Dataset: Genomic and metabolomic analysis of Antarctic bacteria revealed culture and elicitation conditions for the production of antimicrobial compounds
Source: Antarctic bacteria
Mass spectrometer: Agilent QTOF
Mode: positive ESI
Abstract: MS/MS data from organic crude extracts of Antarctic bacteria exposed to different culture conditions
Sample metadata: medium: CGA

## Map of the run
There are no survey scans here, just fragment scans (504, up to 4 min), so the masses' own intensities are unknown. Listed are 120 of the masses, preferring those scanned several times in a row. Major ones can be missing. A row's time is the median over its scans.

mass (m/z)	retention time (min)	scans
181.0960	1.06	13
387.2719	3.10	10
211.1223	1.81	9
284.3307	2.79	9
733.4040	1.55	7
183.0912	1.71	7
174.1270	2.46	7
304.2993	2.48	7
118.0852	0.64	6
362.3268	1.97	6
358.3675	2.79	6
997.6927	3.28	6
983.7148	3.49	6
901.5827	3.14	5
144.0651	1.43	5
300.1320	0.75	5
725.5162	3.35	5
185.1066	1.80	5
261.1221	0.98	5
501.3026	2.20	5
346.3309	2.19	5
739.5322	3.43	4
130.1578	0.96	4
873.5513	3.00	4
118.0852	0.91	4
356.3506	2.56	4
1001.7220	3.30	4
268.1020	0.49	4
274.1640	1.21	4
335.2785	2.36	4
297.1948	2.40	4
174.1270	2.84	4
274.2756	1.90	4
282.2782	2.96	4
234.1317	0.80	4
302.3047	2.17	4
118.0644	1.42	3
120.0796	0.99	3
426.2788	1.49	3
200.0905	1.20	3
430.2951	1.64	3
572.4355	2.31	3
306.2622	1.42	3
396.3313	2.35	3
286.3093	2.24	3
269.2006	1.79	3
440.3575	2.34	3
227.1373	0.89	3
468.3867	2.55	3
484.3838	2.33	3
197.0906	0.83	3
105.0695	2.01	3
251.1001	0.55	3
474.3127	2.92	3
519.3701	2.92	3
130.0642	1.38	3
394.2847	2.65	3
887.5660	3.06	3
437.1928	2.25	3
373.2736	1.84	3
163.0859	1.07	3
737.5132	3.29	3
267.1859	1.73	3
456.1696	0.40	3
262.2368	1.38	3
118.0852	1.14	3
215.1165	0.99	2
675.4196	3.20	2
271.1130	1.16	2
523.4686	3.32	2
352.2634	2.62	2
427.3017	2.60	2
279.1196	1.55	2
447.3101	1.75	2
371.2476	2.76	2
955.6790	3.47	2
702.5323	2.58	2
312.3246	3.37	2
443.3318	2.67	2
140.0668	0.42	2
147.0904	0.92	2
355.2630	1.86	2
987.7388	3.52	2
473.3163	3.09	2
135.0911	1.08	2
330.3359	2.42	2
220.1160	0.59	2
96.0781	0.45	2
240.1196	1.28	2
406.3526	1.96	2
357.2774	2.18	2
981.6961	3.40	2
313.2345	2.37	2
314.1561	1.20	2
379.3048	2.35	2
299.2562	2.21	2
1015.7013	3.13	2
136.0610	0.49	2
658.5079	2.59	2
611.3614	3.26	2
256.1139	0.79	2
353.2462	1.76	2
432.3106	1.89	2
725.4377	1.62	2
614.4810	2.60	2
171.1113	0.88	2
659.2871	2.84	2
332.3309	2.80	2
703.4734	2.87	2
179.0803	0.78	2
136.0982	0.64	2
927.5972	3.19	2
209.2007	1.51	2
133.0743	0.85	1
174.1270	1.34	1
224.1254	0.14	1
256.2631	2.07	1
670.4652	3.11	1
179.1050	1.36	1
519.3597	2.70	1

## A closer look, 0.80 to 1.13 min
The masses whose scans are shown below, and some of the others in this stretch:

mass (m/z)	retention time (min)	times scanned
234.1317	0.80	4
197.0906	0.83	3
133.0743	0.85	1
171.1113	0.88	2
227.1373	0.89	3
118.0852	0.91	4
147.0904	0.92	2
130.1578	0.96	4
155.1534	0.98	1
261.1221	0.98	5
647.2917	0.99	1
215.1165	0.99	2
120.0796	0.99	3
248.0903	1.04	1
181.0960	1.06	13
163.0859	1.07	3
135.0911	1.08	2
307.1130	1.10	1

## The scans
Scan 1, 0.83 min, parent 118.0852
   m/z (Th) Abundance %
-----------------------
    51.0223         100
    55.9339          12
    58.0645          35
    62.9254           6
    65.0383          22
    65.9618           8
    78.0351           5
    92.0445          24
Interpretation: Ion formula C5H12NO2+; adduct and structure open. (p = 0.91).
Annotated peaks:
- 65.0383 = C5H5+ (loss of 2 H2O + NH3)
- 58.0645 = C3H8N+ (loss of C2H4O2)
- 51.0223 = C4H3+

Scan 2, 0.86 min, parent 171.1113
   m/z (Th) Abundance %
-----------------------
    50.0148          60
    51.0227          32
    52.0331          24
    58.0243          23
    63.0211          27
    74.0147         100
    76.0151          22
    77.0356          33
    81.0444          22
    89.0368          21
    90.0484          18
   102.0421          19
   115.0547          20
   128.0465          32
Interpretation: Ion C8H15N2O2+, likely [M+H]+ of C8H14N2O2; structure open. A better scan would help confirm this. (p = 0.83).
Annotated peaks:
- 89.0368 = C7H5+
- 81.0444 = C4H5N2+ (loss of C4H10O2)
- 63.0211 = C5H3+
- 51.0227 = C4H3+

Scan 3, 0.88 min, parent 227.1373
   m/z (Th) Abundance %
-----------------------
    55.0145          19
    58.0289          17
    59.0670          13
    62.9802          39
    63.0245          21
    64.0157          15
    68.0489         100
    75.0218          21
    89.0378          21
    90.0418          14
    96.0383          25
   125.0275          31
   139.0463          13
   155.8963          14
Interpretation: Ion formula C11H19N2O3+; adduct and structure open. A better scan would help confirm this.

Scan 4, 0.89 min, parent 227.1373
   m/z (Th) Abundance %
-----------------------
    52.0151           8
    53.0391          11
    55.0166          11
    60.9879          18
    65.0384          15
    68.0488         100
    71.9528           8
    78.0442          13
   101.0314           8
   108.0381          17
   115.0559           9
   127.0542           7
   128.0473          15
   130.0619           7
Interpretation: Ion C11H19N2O3+, likely [M+H]+ of C11H18N2O3; structure open. A better scan would help confirm this. (p = 0.91).
Annotated peaks:
- 127.0542 = C10H7+
- 68.0488 = C4H6N+
- 65.0384 = C5H5+
- 55.0166 = C3H3O+
- 53.0391 = C4H5+
Candidates for C11H18N2O3 [M+H]+, with the chance of each:
- CC(C)CC1NC(=O)C2C(O)CCN2C1=O: 9%
- cyclo(L-Leu-L-4-Hyp), CC(C)CC1NC(=O)C2CC(O)CN2C1=O: 8%
- CCC(C)C1NC(=O)C2C(O)CCN2C1=O: 6%
- CCC(C)C1NC(=O)C2CC(O)CN2C1=O: 3%
- none of these: 74%

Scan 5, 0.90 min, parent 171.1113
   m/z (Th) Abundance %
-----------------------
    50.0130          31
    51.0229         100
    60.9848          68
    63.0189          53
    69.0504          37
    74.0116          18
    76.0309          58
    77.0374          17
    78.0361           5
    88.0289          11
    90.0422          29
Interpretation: Ion formula C8H15N2O2+; adduct and structure open. A better scan would help confirm this. (p = 0.94).
Annotated peaks:
- 77.0374 = C6H5+
- 51.0229 = C4H3+

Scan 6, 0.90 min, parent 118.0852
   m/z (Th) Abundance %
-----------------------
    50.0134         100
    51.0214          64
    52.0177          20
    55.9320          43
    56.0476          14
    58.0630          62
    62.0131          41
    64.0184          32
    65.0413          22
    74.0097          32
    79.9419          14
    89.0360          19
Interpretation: Ion formula C5H12NO2+; adduct and structure open. A better scan would help confirm this. Much of the strong signal is not assigned to this ion.

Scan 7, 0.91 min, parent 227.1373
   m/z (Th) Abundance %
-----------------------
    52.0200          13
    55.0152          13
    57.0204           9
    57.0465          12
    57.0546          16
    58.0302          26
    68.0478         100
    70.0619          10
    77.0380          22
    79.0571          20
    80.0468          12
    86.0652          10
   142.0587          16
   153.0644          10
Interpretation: Tentatively cyclo(L-Leu-L-4-Hyp), CC(C)CC1NC(=O)C2CC(O)CN2C1=O or a related isomer (C11H18N2O3, [M+H]+). (p = 0.58). Likely class: Carboxylic acids and derivatives. A better scan would help confirm this.
Annotated peaks:
- 153.0644 = C7H9N2O2+ (loss of C4H10O)
- 77.0380 = C6H5+
- 68.0478 = C4H6N+
- 58.0302 = C2H4NO+
Candidates for C11H18N2O3 [M+H]+, with the chance of each:
- cyclo(L-Leu-L-4-Hyp), CC(C)CC1NC(=O)C2CC(O)CN2C1=O: 21%
- CC(C)CC1NC(=O)C2C(O)CCN2C1=O: 5%
- CCC(C)C1NC(=O)C2CC(O)CN2C1=O: 4%
- CCC(C)C1NC(=O)C2C(O)CCN2C1=O: 4%
- none of these: 66%

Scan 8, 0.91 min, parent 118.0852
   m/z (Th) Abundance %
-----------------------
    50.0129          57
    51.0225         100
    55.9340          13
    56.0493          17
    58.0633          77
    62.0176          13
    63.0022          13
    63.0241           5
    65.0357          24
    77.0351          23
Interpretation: Ion formula C5H12NO2+; adduct and structure open. A better scan would help confirm this. (p = 0.91).
Annotated peaks:
- 58.0633 = C3H8N+ (loss of C2H4O2)
- 56.0493 = C3H6N+ (loss of C2H6O2)
- 51.0225 = C4H3+

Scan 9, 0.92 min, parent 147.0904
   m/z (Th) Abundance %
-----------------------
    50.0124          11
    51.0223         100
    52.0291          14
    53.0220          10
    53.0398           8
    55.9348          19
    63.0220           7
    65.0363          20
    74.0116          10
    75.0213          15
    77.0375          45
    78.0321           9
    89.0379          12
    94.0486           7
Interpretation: Likely Dimethylbenzimidazole, Cc1cc2nc[nH]c2cc1C (C9H10N2, [M+H]+). (p = 0.70).
Annotated peaks:
- 89.0379 = C7H5+ (loss of C2H6N2)
- 78.0321 = C5H4N+ (loss of C4H7N)
- 77.0375 = C6H5+ phenyl
- 63.0220 = C5H3+ (loss of C4H8N2)
- 53.0398 = C4H5+ (loss of C5H6N2)
- 51.0223 = C4H3+ (loss of C5H8N2)
Candidates for C9H10N2 [M+H]+, with the chance of each:
- Dimethylbenzimidazole, Cc1cc2nc[nH]c2cc1C: 70%
- none of these: 30%

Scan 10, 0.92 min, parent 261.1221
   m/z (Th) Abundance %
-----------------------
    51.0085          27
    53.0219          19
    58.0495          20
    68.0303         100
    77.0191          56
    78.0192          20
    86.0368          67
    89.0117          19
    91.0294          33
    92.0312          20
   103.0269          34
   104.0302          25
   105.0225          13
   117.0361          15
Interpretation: Ion formula C14H17N2O3+; adduct and structure open. A better scan would help confirm this. Much of the strong signal is not assigned to this ion.

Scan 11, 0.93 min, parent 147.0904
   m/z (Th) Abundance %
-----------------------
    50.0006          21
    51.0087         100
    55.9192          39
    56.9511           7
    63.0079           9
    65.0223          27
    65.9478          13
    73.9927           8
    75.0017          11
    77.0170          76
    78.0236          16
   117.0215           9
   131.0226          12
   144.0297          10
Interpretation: Ion formula probably C9H11N2+. Another ion of the same compound would help confirm this. Much of the strong signal is not assigned to this ion.

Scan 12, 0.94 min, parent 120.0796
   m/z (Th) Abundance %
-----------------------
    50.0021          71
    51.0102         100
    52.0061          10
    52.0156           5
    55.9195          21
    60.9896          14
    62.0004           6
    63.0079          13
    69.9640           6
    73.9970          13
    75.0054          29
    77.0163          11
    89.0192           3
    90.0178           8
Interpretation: Ion formula C8H10N+; adduct and structure open. A better scan would help confirm this. (p = 0.92).
Annotated peaks:
- 50.0021 = C3N+ (loss of C5H10)

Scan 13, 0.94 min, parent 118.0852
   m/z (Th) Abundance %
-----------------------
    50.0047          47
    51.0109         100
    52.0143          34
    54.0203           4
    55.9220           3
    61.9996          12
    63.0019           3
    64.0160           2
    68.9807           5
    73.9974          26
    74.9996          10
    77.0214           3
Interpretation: Ion formula probably C5H12NO2+. Much of the strong signal is not assigned to this ion.

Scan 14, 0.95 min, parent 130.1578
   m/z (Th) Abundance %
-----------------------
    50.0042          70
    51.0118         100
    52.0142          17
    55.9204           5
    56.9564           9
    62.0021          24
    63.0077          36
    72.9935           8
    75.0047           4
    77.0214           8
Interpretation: Ion formula probably C8H20N+.

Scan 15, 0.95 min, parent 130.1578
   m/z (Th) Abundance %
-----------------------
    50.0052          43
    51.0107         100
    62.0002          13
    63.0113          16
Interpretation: Ion formula probably C8H20N+.

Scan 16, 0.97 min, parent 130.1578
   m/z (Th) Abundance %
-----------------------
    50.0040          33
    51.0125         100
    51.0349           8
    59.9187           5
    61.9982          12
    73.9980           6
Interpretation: Ion formula probably C8H20N+. Much of the strong signal is not assigned to this ion.

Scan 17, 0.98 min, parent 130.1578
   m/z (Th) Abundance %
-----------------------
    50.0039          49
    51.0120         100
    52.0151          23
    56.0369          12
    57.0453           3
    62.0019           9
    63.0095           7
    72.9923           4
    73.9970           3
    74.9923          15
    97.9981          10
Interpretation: Ion formula probably C8H20N+. Much of the strong signal is not assigned to this ion.

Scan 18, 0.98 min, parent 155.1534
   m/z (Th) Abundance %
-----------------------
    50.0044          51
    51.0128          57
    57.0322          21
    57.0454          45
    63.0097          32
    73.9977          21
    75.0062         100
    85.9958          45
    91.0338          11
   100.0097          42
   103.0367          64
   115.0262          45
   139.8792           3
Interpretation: Ion formula probably C9H19N2+. A better scan would help confirm this. Much of the strong signal is not assigned to this ion.

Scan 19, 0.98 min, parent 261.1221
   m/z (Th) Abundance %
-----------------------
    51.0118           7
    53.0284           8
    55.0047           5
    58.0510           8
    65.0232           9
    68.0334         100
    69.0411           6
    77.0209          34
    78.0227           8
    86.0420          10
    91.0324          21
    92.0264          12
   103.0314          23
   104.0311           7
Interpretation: Ion formula C14H17N2O3+; adduct and structure open. A better scan would help confirm this.

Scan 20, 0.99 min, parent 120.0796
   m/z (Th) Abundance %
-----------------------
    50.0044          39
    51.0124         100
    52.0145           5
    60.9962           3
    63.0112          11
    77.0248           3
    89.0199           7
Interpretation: Ion formula probably C8H10N+. A better scan would help confirm this. Much of the strong signal is not assigned to this ion.

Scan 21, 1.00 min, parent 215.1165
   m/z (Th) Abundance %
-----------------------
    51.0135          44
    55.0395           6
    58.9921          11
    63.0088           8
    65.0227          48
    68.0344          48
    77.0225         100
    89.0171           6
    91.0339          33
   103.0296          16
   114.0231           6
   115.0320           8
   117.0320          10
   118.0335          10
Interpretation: Ion formula probably C13H15N2O+. A better scan would help confirm this. Much of the strong signal is not assigned to this ion.

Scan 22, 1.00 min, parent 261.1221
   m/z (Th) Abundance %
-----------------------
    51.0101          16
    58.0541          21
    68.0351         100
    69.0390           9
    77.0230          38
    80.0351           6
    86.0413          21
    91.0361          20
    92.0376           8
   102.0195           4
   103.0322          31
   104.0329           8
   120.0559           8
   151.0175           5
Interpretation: Likely cyclo(tyrosyl-prolyl), O=C1NC(Cc2ccc(O)cc2)C(=O)N2CCCC12 or a close isomer (C14H16N2O3, [M+H]+). (p = 0.86). Likely class: Carboxylic acids and derivatives. A better scan would help confirm this.
Annotated peaks:
- 80.0351 = CH6NO3+
- 77.0230 = C2H5O3+

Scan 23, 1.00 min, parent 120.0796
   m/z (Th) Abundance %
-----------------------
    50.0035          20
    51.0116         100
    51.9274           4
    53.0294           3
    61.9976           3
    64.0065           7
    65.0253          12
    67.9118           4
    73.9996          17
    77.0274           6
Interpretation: Ion formula C8H10N+; adduct and structure open. (p = 0.99).
Annotated peaks:
- 50.0035 = C3N+ (loss of C5H10)

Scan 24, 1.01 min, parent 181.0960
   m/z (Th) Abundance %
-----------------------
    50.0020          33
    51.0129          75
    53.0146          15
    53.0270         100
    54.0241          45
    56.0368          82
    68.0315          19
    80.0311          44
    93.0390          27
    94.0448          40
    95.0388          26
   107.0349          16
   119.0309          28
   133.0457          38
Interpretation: Ion formula probably C9H13N2O2+. A better scan would help confirm this. Much of the strong signal is not assigned to this ion.

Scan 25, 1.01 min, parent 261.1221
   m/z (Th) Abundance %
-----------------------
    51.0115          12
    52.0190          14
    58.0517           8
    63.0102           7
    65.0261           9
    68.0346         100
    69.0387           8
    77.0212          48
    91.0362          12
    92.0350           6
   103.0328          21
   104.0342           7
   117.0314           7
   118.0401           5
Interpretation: Ion formula probably C14H17N2O3+. A better scan would help confirm this.

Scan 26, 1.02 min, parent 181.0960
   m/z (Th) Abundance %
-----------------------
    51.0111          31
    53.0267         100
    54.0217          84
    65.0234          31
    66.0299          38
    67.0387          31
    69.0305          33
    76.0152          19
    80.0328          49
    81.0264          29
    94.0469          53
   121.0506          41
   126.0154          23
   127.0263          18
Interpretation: Ion formula probably C9H13N2O2+. Much of the strong signal is not assigned to this ion.

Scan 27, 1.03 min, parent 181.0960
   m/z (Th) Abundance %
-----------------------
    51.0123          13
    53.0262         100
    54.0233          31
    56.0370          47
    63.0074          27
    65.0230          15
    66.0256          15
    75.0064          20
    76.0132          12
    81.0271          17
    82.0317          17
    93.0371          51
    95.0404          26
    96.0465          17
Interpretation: Ion formula probably C9H13N2O2+. A better scan would help confirm this. Much of the strong signal is not assigned to this ion.

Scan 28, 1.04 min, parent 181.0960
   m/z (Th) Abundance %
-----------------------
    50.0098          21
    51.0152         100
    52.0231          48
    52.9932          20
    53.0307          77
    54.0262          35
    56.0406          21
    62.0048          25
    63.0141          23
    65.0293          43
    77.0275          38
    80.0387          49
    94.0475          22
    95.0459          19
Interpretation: Ion formula probably C9H13N2O2+. Another ion of the same compound would help confirm this. Much of the strong signal is not assigned to this ion.

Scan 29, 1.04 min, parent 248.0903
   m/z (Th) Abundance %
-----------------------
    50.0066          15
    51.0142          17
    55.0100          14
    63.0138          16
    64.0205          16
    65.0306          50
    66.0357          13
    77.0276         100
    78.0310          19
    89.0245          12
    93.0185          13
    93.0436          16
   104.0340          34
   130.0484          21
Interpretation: By mass alone: 104.0340 C3H6NO3+. No formula scored well. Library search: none.

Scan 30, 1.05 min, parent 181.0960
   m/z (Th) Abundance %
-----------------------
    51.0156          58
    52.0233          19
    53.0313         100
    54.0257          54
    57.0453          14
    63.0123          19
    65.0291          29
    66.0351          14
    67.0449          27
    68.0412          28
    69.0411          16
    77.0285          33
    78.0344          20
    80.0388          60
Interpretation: Ion formula probably C9H13N2O2+. Another ion of the same compound would help confirm this. Much of the strong signal is not assigned to this ion.

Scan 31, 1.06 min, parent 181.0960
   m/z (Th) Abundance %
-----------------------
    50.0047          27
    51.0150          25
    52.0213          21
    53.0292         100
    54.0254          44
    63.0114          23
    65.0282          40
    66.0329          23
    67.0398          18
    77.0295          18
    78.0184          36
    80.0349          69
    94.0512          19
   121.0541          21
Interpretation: Ion formula probably C9H13N2O2+. Another ion of the same compound would help confirm this. Much of the strong signal is not assigned to this ion.

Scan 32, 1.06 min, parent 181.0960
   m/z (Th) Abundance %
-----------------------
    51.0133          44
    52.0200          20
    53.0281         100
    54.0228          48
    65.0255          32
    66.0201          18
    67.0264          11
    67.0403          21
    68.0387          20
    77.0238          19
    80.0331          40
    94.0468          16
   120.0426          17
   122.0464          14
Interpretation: Ion formula probably C9H13N2O2+. Another ion of the same compound would help confirm this. Much of the strong signal is not assigned to this ion.

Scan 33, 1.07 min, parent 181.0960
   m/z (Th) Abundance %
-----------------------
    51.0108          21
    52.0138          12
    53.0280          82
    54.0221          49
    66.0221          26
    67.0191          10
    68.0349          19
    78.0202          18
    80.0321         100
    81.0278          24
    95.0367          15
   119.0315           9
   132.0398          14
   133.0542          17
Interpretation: Ion formula probably C9H13N2O2+. Another ion of the same compound would help confirm this. Much of the strong signal is not assigned to this ion.

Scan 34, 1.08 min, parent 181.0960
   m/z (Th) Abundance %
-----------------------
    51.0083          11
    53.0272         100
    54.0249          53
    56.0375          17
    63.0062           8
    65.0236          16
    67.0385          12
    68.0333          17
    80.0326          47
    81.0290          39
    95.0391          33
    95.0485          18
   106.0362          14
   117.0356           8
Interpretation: Ion formula probably C9H13N2O2+. A better scan would help confirm this. Much of the strong signal is not assigned to this ion.

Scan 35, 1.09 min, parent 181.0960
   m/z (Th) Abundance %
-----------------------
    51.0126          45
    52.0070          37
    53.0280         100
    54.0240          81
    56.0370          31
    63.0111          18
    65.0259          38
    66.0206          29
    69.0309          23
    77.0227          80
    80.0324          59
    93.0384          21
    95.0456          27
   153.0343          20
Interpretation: Ion formula probably C9H13N2O2+. Another ion of the same compound would help confirm this. Much of the strong signal is not assigned to this ion.

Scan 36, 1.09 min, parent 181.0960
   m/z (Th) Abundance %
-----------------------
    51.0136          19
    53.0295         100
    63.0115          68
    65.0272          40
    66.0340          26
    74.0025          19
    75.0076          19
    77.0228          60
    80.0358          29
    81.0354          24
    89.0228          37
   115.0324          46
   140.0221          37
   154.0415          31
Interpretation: Ion formula probably C9H13N2O2+. Another ion of the same compound would help confirm this. Much of the strong signal is not assigned to this ion.

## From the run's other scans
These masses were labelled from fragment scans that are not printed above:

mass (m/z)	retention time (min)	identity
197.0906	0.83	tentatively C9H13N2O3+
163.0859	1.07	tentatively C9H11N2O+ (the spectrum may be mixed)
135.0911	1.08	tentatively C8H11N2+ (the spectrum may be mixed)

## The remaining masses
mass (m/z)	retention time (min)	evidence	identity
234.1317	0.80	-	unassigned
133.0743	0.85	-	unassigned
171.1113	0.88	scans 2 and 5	probably C8H14N2O2 [M+H]+
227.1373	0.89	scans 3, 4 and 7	tentatively cyclo(L-Leu-L-4-Hyp) or an isomer, C11H18N2O3 [M+H]+
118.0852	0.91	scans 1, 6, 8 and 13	C5H12NO2+
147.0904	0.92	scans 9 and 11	likely Dimethylbenzimidazole, C9H10N2 [M+H]+
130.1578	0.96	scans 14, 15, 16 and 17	tentatively C8H20N+
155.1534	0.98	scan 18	tentatively C9H19N2+ (the spectrum may be mixed)
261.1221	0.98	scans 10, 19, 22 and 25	likely cyclo(tyrosyl-prolyl) or an isomer, C14H16N2O3 [M+H]+
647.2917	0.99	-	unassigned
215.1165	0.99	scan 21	tentatively C13H15N2O+ (the spectrum may be mixed)
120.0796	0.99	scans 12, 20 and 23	probably C8H10N+
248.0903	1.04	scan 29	unassigned
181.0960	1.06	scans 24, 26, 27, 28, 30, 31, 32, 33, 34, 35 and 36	tentatively C9H13N2O2+ (the spectrum may be mixed)
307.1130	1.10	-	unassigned